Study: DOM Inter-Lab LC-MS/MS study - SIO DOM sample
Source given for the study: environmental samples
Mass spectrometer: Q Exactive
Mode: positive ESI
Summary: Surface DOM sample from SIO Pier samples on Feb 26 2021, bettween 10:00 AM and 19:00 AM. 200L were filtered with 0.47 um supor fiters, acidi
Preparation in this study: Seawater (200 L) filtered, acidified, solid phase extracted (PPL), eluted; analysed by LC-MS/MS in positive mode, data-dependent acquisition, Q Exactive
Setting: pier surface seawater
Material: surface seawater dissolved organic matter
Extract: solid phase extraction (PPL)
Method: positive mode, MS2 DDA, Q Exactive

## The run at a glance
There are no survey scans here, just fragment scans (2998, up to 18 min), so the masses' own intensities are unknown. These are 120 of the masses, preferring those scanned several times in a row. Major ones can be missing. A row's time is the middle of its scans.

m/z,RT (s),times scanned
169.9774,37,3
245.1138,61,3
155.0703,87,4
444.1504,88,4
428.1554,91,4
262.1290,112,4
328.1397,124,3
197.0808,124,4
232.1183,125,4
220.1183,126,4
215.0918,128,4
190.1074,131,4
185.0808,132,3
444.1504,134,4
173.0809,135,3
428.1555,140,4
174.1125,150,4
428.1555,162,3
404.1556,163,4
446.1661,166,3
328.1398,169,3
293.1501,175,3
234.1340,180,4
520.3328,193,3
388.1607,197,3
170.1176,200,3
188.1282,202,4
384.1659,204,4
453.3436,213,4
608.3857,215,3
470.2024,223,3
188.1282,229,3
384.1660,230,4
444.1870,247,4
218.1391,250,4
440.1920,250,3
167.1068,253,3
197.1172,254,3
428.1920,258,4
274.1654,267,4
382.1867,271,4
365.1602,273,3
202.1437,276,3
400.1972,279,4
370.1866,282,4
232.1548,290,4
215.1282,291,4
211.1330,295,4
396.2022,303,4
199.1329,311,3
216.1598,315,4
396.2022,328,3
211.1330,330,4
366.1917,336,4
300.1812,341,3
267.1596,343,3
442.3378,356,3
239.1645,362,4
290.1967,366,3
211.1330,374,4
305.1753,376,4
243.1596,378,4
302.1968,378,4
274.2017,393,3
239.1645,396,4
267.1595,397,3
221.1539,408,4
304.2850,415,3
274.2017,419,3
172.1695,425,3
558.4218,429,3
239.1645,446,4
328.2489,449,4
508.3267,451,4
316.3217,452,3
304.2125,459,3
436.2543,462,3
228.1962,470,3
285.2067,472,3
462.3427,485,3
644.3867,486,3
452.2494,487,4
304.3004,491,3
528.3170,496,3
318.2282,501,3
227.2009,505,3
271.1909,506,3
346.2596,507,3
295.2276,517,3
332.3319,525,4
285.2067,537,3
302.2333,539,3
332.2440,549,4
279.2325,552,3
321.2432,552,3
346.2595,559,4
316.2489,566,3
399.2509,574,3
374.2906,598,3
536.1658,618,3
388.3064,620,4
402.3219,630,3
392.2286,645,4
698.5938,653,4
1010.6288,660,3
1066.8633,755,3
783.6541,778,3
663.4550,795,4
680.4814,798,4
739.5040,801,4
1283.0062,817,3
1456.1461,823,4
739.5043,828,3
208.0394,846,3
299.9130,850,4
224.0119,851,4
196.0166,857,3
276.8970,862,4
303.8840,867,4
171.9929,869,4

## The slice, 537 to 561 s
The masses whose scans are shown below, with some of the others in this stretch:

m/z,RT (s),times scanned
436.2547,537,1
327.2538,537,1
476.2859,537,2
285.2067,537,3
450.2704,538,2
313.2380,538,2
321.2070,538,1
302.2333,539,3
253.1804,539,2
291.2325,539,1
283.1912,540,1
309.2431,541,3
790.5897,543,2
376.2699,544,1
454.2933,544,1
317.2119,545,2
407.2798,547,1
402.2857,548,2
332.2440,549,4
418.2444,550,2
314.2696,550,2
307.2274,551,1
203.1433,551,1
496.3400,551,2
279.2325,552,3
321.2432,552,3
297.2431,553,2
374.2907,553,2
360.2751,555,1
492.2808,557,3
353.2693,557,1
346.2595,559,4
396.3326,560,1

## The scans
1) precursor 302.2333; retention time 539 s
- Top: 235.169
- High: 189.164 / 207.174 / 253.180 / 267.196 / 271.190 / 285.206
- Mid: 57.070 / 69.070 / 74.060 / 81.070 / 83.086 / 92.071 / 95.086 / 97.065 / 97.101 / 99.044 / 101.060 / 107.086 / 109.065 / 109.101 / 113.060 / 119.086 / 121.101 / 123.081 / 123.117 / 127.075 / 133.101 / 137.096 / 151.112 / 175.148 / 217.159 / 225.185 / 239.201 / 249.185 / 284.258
Composition C16H32NO4+; not identified further. (p = 1.00).
Peak formulas, by exact mass:
285.206: C16H29O4+ (loss of NH3)
271.190: C15H27O4+ (loss of CH5N)
267.196: C16H27O3+ (loss of H2O + NH3)
253.180: C15H25O3+
249.185: C16H25O2+ (loss of 2 H2O + NH3)
239.201: C15H27O2+ (loss of CH5NO2)
235.169: C15H23O2+
225.185: C14H25O2+ (loss of C2H7NO2)
217.159: C15H21O+
207.174: C14H23O+
189.164: C14H21+
175.148: C13H19+
151.112: C10H15O+
137.096: C9H13O+
133.101: C10H13+
127.075: C7H11O2+
123.117: C9H15+
119.086: C9H11+
113.060: C6H9O2+
109.101: C8H13+
109.065: C7H9O+
107.086: C8H11+
101.060: C5H9O2+
99.044: C5H7O2+
97.101: C7H13+
97.065: C6H9O+
95.086: C7H11+
83.086: C6H11+
81.070: C6H9+
69.070: C5H9+
57.070: C4H9+

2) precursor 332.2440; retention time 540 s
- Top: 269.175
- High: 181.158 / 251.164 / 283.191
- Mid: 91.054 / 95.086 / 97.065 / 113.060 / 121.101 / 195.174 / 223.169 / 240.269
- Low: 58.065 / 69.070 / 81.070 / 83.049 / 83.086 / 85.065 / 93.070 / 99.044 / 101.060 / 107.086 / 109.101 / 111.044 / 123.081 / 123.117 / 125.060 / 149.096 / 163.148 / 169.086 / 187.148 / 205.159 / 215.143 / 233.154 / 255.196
Composition C17H34NO5+; not identified further. (p = 1.00).
Peak formulas, by exact mass:
283.191: C16H27O4+
269.175: C15H25O4+
255.196: C15H27O3+ (loss of C2H7NO2)
251.164: C15H23O3+
233.154: C15H21O2+
223.169: C14H23O2+
195.174: C13H23O+
181.158: C12H21O+
113.060: C6H9O2+
109.101: C8H13+
97.065: C6H9O+
95.086: C7H11+
91.054: C7H7+
81.070: C6H9+

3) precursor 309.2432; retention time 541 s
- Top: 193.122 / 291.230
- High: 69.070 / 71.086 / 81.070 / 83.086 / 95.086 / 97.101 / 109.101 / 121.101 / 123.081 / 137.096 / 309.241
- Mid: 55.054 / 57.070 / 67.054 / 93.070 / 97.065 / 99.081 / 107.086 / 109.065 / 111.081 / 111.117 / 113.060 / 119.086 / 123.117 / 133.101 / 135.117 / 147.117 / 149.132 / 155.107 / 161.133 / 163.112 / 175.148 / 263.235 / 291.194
Composition C19H33O3+; not identified further. (p = 1.00).
Peak formulas, by exact mass:
309.241: C19H33O3+ precursor
193.122: C12H17O2+
175.148: C13H19+
163.112: C11H15O+
161.133: C12H17+
155.107: C9H15O2+
149.132: C11H17+
147.117: C11H15+
137.096: C9H13O+
135.117: C10H15+
133.101: C10H13+
123.117: C9H15+
119.086: C9H11+
113.060: C6H9O2+
111.117: C8H15+
111.081: C7H11O+
109.101: C8H13+
109.065: C7H9O+
107.086: C8H11+
99.081: C6H11O+
97.101: C7H13+
97.065: C6H9O+
95.086: C7H11+
93.070: C7H9+
83.086: C6H11+
81.070: C6H9+
71.086: C5H11+
69.070: C5H9+
67.054: C5H7+
57.070: C4H9+
55.054: C4H7+

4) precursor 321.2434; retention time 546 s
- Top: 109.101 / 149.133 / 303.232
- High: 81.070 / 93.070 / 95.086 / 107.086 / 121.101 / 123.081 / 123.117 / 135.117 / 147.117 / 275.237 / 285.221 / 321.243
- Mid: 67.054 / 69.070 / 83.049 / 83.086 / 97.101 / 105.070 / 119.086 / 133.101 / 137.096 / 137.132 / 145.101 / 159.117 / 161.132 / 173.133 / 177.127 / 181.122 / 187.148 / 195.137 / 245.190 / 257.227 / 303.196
Ion C20H33O3+, likely [M+H]+ of C20H32O3; structure open. (p = 0.83). Likely class: Prenol lipids.
Peak formulas, by exact mass:
321.243: C20H33O3+ precursor
303.232: C20H31O2+ (loss of H2O)
285.221: C20H29O+ (loss of 2 H2O)
275.237: C19H31O+ (loss of CH2O2)
257.227: C19H29+ (loss of CH2O2 + H2O)
245.190: C17H25O+ (loss of C3H8O2)
195.137: C12H19O2+
187.148: C14H19+
181.122: C11H17O2+
177.127: C12H17O+
173.133: C13H17+
161.132: C12H17+
159.117: C12H15+
149.133: C11H17+
147.117: C11H15+
145.101: C11H13+
137.132: C10H17+
137.096: C9H13O+
135.117: C10H15+
133.101: C10H13+
123.117: C9H15+
119.086: C9H11+
109.101: C8H13+
107.086: C8H11+
105.070: C8H9+
97.101: C7H13+
95.086: C7H11+
93.070: C7H9+
83.086: C6H11+
83.049: C5H7O+
81.070: C6H9+
69.070: C5H9+
67.054: C5H7+

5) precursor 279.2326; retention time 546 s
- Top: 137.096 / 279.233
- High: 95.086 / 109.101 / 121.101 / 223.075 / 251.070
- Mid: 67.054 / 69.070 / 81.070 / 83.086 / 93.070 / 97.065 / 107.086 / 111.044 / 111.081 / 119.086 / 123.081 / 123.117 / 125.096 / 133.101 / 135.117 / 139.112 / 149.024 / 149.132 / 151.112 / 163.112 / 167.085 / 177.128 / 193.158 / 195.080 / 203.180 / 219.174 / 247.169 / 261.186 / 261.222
Composition C18H31O2+; not identified further. (p = 1.00).
Peak formulas, by exact mass:
279.233: C18H31O2+ precursor
261.222: C18H29O+ (loss of H2O)
219.174: C15H23O+ (loss of C3H8O)
203.180: C15H23+ (loss of C3H8O2)
193.158: C13H21O+ (loss of C5H10O)
177.128: C12H17O+
163.112: C11H15O+
151.112: C10H15O+
149.132: C11H17+
139.112: C9H15O+
137.096: C9H13O+
135.117: C10H15+
133.101: C10H13+
125.096: C8H13O+
123.117: C9H15+
119.086: C9H11+
111.081: C7H11O+
111.044: C6H7O2+
109.101: C8H13+
107.086: C8H11+
97.065: C6H9O+
95.086: C7H11+
93.070: C7H9+
83.086: C6H11+
81.070: C6H9+
69.070: C5H9+
67.054: C5H7+

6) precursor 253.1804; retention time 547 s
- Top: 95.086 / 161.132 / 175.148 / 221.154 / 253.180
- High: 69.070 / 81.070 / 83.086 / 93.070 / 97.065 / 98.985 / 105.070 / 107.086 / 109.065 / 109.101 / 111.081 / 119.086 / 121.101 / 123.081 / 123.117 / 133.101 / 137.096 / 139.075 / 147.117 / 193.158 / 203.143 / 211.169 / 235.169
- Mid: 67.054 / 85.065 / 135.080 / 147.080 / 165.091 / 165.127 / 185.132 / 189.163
Composition C15H25O3+; not identified further. (p = 1.00).
Peak formulas, by exact mass:
253.180: C15H25O3+ precursor
235.169: C15H23O2+ (loss of H2O)
221.154: C14H21O2+ (loss of CH4O)
211.169: C13H23O2+ (loss of C2H2O)
203.143: C14H19O+
193.158: C13H21O+ (loss of C2H4O2)
189.163: C14H21+ (loss of CH2O2 + H2O)
185.132: C14H17+
175.148: C13H19+ (loss of C2H6O3)
165.127: C11H17O+ (loss of C4H8O2)
165.091: C10H13O2+ (loss of C5H12O)
161.132: C12H17+ (loss of C3H8O3)
147.117: C11H15+
139.075: C8H11O2+
137.096: C9H13O+
135.080: C9H11O+
133.101: C10H13+
123.117: C9H15+
119.086: C9H11+
111.081: C7H11O+
109.101: C8H13+
109.065: C7H9O+
107.086: C8H11+
105.070: C8H9+
97.065: C6H9O+
95.086: C7H11+
93.070: C7H9+
85.065: C5H9O+
83.086: C6H11+
81.070: C6H9+
69.070: C5H9+
67.054: C5H7+

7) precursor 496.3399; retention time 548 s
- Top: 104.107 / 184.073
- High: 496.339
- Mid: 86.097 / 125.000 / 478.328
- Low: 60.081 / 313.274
LPC 16:0, C24H50NO7P, [M+H]+; lysophosphatidylcholine by its class-specific fragments. The spectrum gives chain length, not branching or attachment site.
Peak formulas, by exact mass:
496.339: C24H51NO7P+ precursor
478.328: C24H49NO6P+ (loss of H2O)
184.073: C5H15NO4P+
125.000: C2H6O4P+
104.107: C5H14NO+
86.097: C5H12N+
60.081: C3H10N+

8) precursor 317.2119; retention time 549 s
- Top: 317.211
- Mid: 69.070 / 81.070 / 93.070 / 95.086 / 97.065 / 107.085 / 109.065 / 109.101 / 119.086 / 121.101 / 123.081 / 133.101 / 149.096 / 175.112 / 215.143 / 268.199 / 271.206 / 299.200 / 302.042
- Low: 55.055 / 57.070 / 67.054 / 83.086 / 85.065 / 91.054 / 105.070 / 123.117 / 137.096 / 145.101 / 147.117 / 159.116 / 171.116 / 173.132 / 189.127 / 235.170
Composition C20H29O3+; not identified further. (p = 1.00).
Peak formulas, by exact mass:
317.211: C20H29O3+ precursor
299.200: C20H27O2+ (loss of H2O)
271.206: C19H27O+ (loss of CH2O2)
235.170: C15H23O2+ (loss of C5H6O)
215.143: C15H19O+
189.127: C13H17O+
175.112: C12H15O+
173.132: C13H17+
171.116: C13H15+
159.116: C12H15+
149.096: C10H13O+
147.117: C11H15+
145.101: C11H13+
137.096: C9H13O+
133.101: C10H13+
123.117: C9H15+
119.086: C9H11+
109.101: C8H13+
109.065: C7H9O+
107.085: C8H11+
105.070: C8H9+
97.065: C6H9O+
95.086: C7H11+
93.070: C7H9+
91.054: C7H7+
85.065: C5H9O+
83.086: C6H11+
81.070: C6H9+
69.070: C5H9+
67.054: C5H7+
57.070: C4H9+
55.055: C4H7+

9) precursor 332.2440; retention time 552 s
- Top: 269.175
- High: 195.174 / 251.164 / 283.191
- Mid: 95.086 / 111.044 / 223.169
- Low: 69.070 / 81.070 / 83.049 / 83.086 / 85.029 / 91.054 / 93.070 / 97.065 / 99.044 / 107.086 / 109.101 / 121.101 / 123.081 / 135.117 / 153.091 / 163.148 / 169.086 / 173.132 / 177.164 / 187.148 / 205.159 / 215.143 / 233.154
Ion C17H34NO5+, likely [M+NH4]+ of C17H30O5; structure open. (p = 0.98).
Peak formulas, by exact mass:
283.191: C16H27O4+
269.175: C15H25O4+
251.164: C15H23O3+
223.169: C14H23O2+
195.174: C13H23O+
111.044: C6H7O2+
95.086: C7H11+
81.070: C6H9+

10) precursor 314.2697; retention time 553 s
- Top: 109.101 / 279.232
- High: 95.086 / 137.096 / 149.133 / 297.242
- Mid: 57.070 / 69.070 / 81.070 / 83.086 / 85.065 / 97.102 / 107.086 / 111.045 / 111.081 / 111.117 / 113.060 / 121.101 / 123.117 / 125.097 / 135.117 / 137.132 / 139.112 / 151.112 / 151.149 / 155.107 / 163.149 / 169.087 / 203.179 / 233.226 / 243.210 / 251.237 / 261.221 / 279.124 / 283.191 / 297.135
Composition C18H36NO3+; not identified further. (p = 1.00).
Peak formulas, by exact mass:
297.242: C18H33O3+ (loss of NH3)
279.232: C18H31O2+ (loss of H2O + NH3)
261.221: C18H29O+ (loss of 2 H2O + NH3)
251.237: C17H31O+ (loss of CH5NO2)
243.210: C18H27+
233.226: C17H29+
203.179: C15H23+
169.087: C9H13O3+
163.149: C12H19+
155.107: C9H15O2+
151.149: C11H19+
151.112: C10H15O+
149.133: C11H17+
139.112: C9H15O+
137.132: C10H17+
137.096: C9H13O+
135.117: C10H15+
125.097: C8H13O+
123.117: C9H15+
113.060: C6H9O2+
111.117: C8H15+
111.081: C7H11O+
111.045: C6H7O2+
109.101: C8H13+
107.086: C8H11+
97.102: C7H13+
95.086: C7H11+
85.065: C5H9O+
83.086: C6H11+
81.070: C6H9+
69.070: C5H9+
57.070: C4H9+

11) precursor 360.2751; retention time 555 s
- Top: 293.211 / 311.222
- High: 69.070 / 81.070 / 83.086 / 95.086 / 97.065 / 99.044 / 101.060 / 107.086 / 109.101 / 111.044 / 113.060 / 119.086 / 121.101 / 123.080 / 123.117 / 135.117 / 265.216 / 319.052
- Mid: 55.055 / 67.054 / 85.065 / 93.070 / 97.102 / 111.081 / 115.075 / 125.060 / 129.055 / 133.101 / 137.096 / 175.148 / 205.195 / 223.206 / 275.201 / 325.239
Ion C19H38NO5+, likely [M+NH4]+ of C19H34O5; structure open. (p = 0.99).
Peak formulas, by exact mass:
325.239: C19H33O4+ (loss of H2O + NH3)
311.222: C18H31O4+
293.211: C18H29O3+
275.201: C18H27O2+
265.216: C17H29O2+
223.206: C15H27O+
175.148: C13H19+
137.096: C9H13O+
135.117: C10H15+
133.101: C10H13+
129.055: C6H9O3+
125.060: C7H9O2+
123.117: C9H15+
119.086: C9H11+
115.075: C6H11O2+
113.060: C6H9O2+
111.081: C7H11O+
111.044: C6H7O2+
109.101: C8H13+
107.086: C8H11+
101.060: C5H9O2+
99.044: C5H7O2+
97.102: C7H13+
97.065: C6H9O+
95.086: C7H11+
93.070: C7H9+
85.065: C5H9O+
83.086: C6H11+
81.070: C6H9+
69.070: C5H9+
67.054: C5H7+
55.055: C4H7+

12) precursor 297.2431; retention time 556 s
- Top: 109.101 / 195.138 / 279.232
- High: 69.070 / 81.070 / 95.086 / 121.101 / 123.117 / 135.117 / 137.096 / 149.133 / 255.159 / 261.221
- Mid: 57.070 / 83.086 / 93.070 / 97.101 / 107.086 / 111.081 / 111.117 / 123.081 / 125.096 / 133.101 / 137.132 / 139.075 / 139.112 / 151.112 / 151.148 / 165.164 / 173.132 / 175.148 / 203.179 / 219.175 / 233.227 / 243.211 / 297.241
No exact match. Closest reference: FA 18:1 ([M+H-H2O]+ 265.2526), shifted by +31.9898 (+O2). Ion formula C18H33O3+. The scaffold is a hypothesis.
Peak formulas, by exact mass:
297.241: C18H33O3+ precursor
279.232: C18H31O2+ (loss of H2O)
195.138: C12H19O2+
165.164: C12H21+
151.148: C11H19+
149.133: C11H17+
139.112: C9H15O+
139.075: C8H11O2+
137.132: C10H17+
135.117: C10H15+
125.096: C8H13O+
123.117: C9H15+
111.117: C8H15+
111.081: C7H11O+
109.101: C8H13+
107.086: C8H11+
97.101: C7H13+
95.086: C7H11+
93.070: C7H9+
83.086: C6H11+
81.070: C6H9+
69.070: C5H9+
57.070: C4H9+

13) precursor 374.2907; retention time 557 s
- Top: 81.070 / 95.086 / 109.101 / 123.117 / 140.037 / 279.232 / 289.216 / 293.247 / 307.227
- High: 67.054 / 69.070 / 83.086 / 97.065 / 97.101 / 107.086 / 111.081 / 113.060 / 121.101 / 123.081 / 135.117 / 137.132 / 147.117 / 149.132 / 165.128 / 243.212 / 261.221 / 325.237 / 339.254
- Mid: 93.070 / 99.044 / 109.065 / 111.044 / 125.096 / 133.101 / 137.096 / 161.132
Ion C20H40NO5+, likely [M+NH4]+ of C20H36O5; structure open. (p = 0.98).
Peak formulas, by exact mass:
339.254: C20H35O4+ (loss of H2O + NH3)
325.237: C19H33O4+
307.227: C19H31O3+
293.247: C19H33O2+
289.216: C19H29O2+
279.232: C18H31O2+
261.221: C18H29O+
243.212: C18H27+
165.128: C11H17O+
161.132: C12H17+
149.132: C11H17+
147.117: C11H15+
137.132: C10H17+
137.096: C9H13O+
135.117: C10H15+
133.101: C10H13+
125.096: C8H13O+
123.117: C9H15+
113.060: C6H9O2+
111.081: C7H11O+
111.044: C6H7O2+
109.101: C8H13+
109.065: C7H9O+
107.086: C8H11+
99.044: C5H7O2+
97.101: C7H13+
97.065: C6H9O+
95.086: C7H11+
93.070: C7H9+
83.086: C6H11+
81.070: C6H9+
69.070: C5H9+
67.054: C5H7+

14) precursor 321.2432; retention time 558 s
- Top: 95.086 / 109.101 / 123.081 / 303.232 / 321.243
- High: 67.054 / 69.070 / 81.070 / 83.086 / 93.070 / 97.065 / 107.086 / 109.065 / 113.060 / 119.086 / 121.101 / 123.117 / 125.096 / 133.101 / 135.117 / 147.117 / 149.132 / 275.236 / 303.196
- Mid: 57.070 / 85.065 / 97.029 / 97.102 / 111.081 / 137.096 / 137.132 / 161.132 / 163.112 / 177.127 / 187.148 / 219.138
Comes out with scan 13, and the two masses fit one molecule, C20H36O5, as [M+NH4]+ there and [M+H-2H2O]+ here. That would make the ion C20H33O3+.
Peak formulas, by exact mass:
321.243: C20H33O3+ precursor
303.232: C20H31O2+ (loss of H2O)
187.148: C14H19+
177.127: C12H17O+
163.112: C11H15O+
161.132: C12H17+
149.132: C11H17+
147.117: C11H15+
137.132: C10H17+
137.096: C9H13O+
135.117: C10H15+
133.101: C10H13+
125.096: C8H13O+
123.117: C9H15+
119.086: C9H11+
111.081: C7H11O+
109.101: C8H13+
109.065: C7H9O+
107.086: C8H11+
97.102: C7H13+
97.065: C6H9O+
95.086: C7H11+
93.070: C7H9+
85.065: C5H9O+
83.086: C6H11+
81.070: C6H9+
69.070: C5H9+
67.054: C5H7+

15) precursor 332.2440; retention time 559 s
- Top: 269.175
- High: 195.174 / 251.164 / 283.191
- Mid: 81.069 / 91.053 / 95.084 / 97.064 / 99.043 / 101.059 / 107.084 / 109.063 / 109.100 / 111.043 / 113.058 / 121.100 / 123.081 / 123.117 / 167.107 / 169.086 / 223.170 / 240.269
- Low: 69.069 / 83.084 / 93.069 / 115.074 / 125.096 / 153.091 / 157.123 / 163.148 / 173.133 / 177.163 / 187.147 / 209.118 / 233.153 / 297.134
Ion C17H34NO5+, likely [M+NH4]+ of C17H30O5; structure open. (p = 0.94).
Peak formulas, by exact mass:
283.191: C16H27O4+
269.175: C15H25O4+
251.164: C15H23O3+
223.170: C14H23O2+
195.174: C13H23O+
177.163: C13H21+
169.086: C9H13O3+
167.107: C10H15O2+
157.123: C9H17O2+
123.117: C9H15+

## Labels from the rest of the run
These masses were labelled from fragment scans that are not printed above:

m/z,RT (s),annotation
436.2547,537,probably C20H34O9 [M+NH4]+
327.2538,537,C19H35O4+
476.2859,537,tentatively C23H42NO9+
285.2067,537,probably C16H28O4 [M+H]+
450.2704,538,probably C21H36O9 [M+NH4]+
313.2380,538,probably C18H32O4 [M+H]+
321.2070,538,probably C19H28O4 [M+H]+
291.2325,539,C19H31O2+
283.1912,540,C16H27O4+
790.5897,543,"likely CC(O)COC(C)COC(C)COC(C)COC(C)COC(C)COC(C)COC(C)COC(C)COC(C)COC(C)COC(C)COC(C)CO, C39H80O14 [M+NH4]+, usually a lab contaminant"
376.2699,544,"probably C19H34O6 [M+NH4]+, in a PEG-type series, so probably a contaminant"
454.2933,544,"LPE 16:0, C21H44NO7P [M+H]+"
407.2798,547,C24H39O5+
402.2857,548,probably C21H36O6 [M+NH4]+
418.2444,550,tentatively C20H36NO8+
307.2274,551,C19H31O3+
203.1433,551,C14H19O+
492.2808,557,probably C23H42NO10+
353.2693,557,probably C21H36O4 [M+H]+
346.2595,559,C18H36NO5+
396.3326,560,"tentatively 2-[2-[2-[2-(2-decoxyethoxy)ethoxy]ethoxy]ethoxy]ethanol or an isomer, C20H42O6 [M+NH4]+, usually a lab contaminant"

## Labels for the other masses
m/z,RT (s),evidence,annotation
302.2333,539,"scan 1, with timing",probably [M+NH4]+ of the molecule that gives 285.2067 (C16H28O4)
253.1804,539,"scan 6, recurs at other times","C15H25O3+ (perhaps background, or a peak's tail)"
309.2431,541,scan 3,C19H33O3+
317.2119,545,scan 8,C20H29O3+
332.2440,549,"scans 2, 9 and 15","probably C17H30O5 [M+NH4]+, in a PEG-type series, so probably a contaminant"
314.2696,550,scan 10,C18H36NO3+
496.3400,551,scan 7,"LPC 16:0, C24H50NO7P [M+H]+"
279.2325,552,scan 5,C18H31O2+
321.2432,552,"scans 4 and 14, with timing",probably [M+H-2H2O]+ of the molecule that gives 374.2907 (C20H36O5)
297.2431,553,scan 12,C18H33O3+
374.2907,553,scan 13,probably C20H36O5 [M+NH4]+
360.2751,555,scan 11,probably C19H34O5 [M+NH4]+

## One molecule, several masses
- At 537 s, 2 masses probably come from one molecule, C16H28O4: 285.2067 [M+H]+ and 302.2333 [M+NH4]+.
- At 553 s, 2 masses probably come from one molecule, C20H36O5: 374.2907 [M+NH4]+ and 321.2432 [M+H-2H2O]+.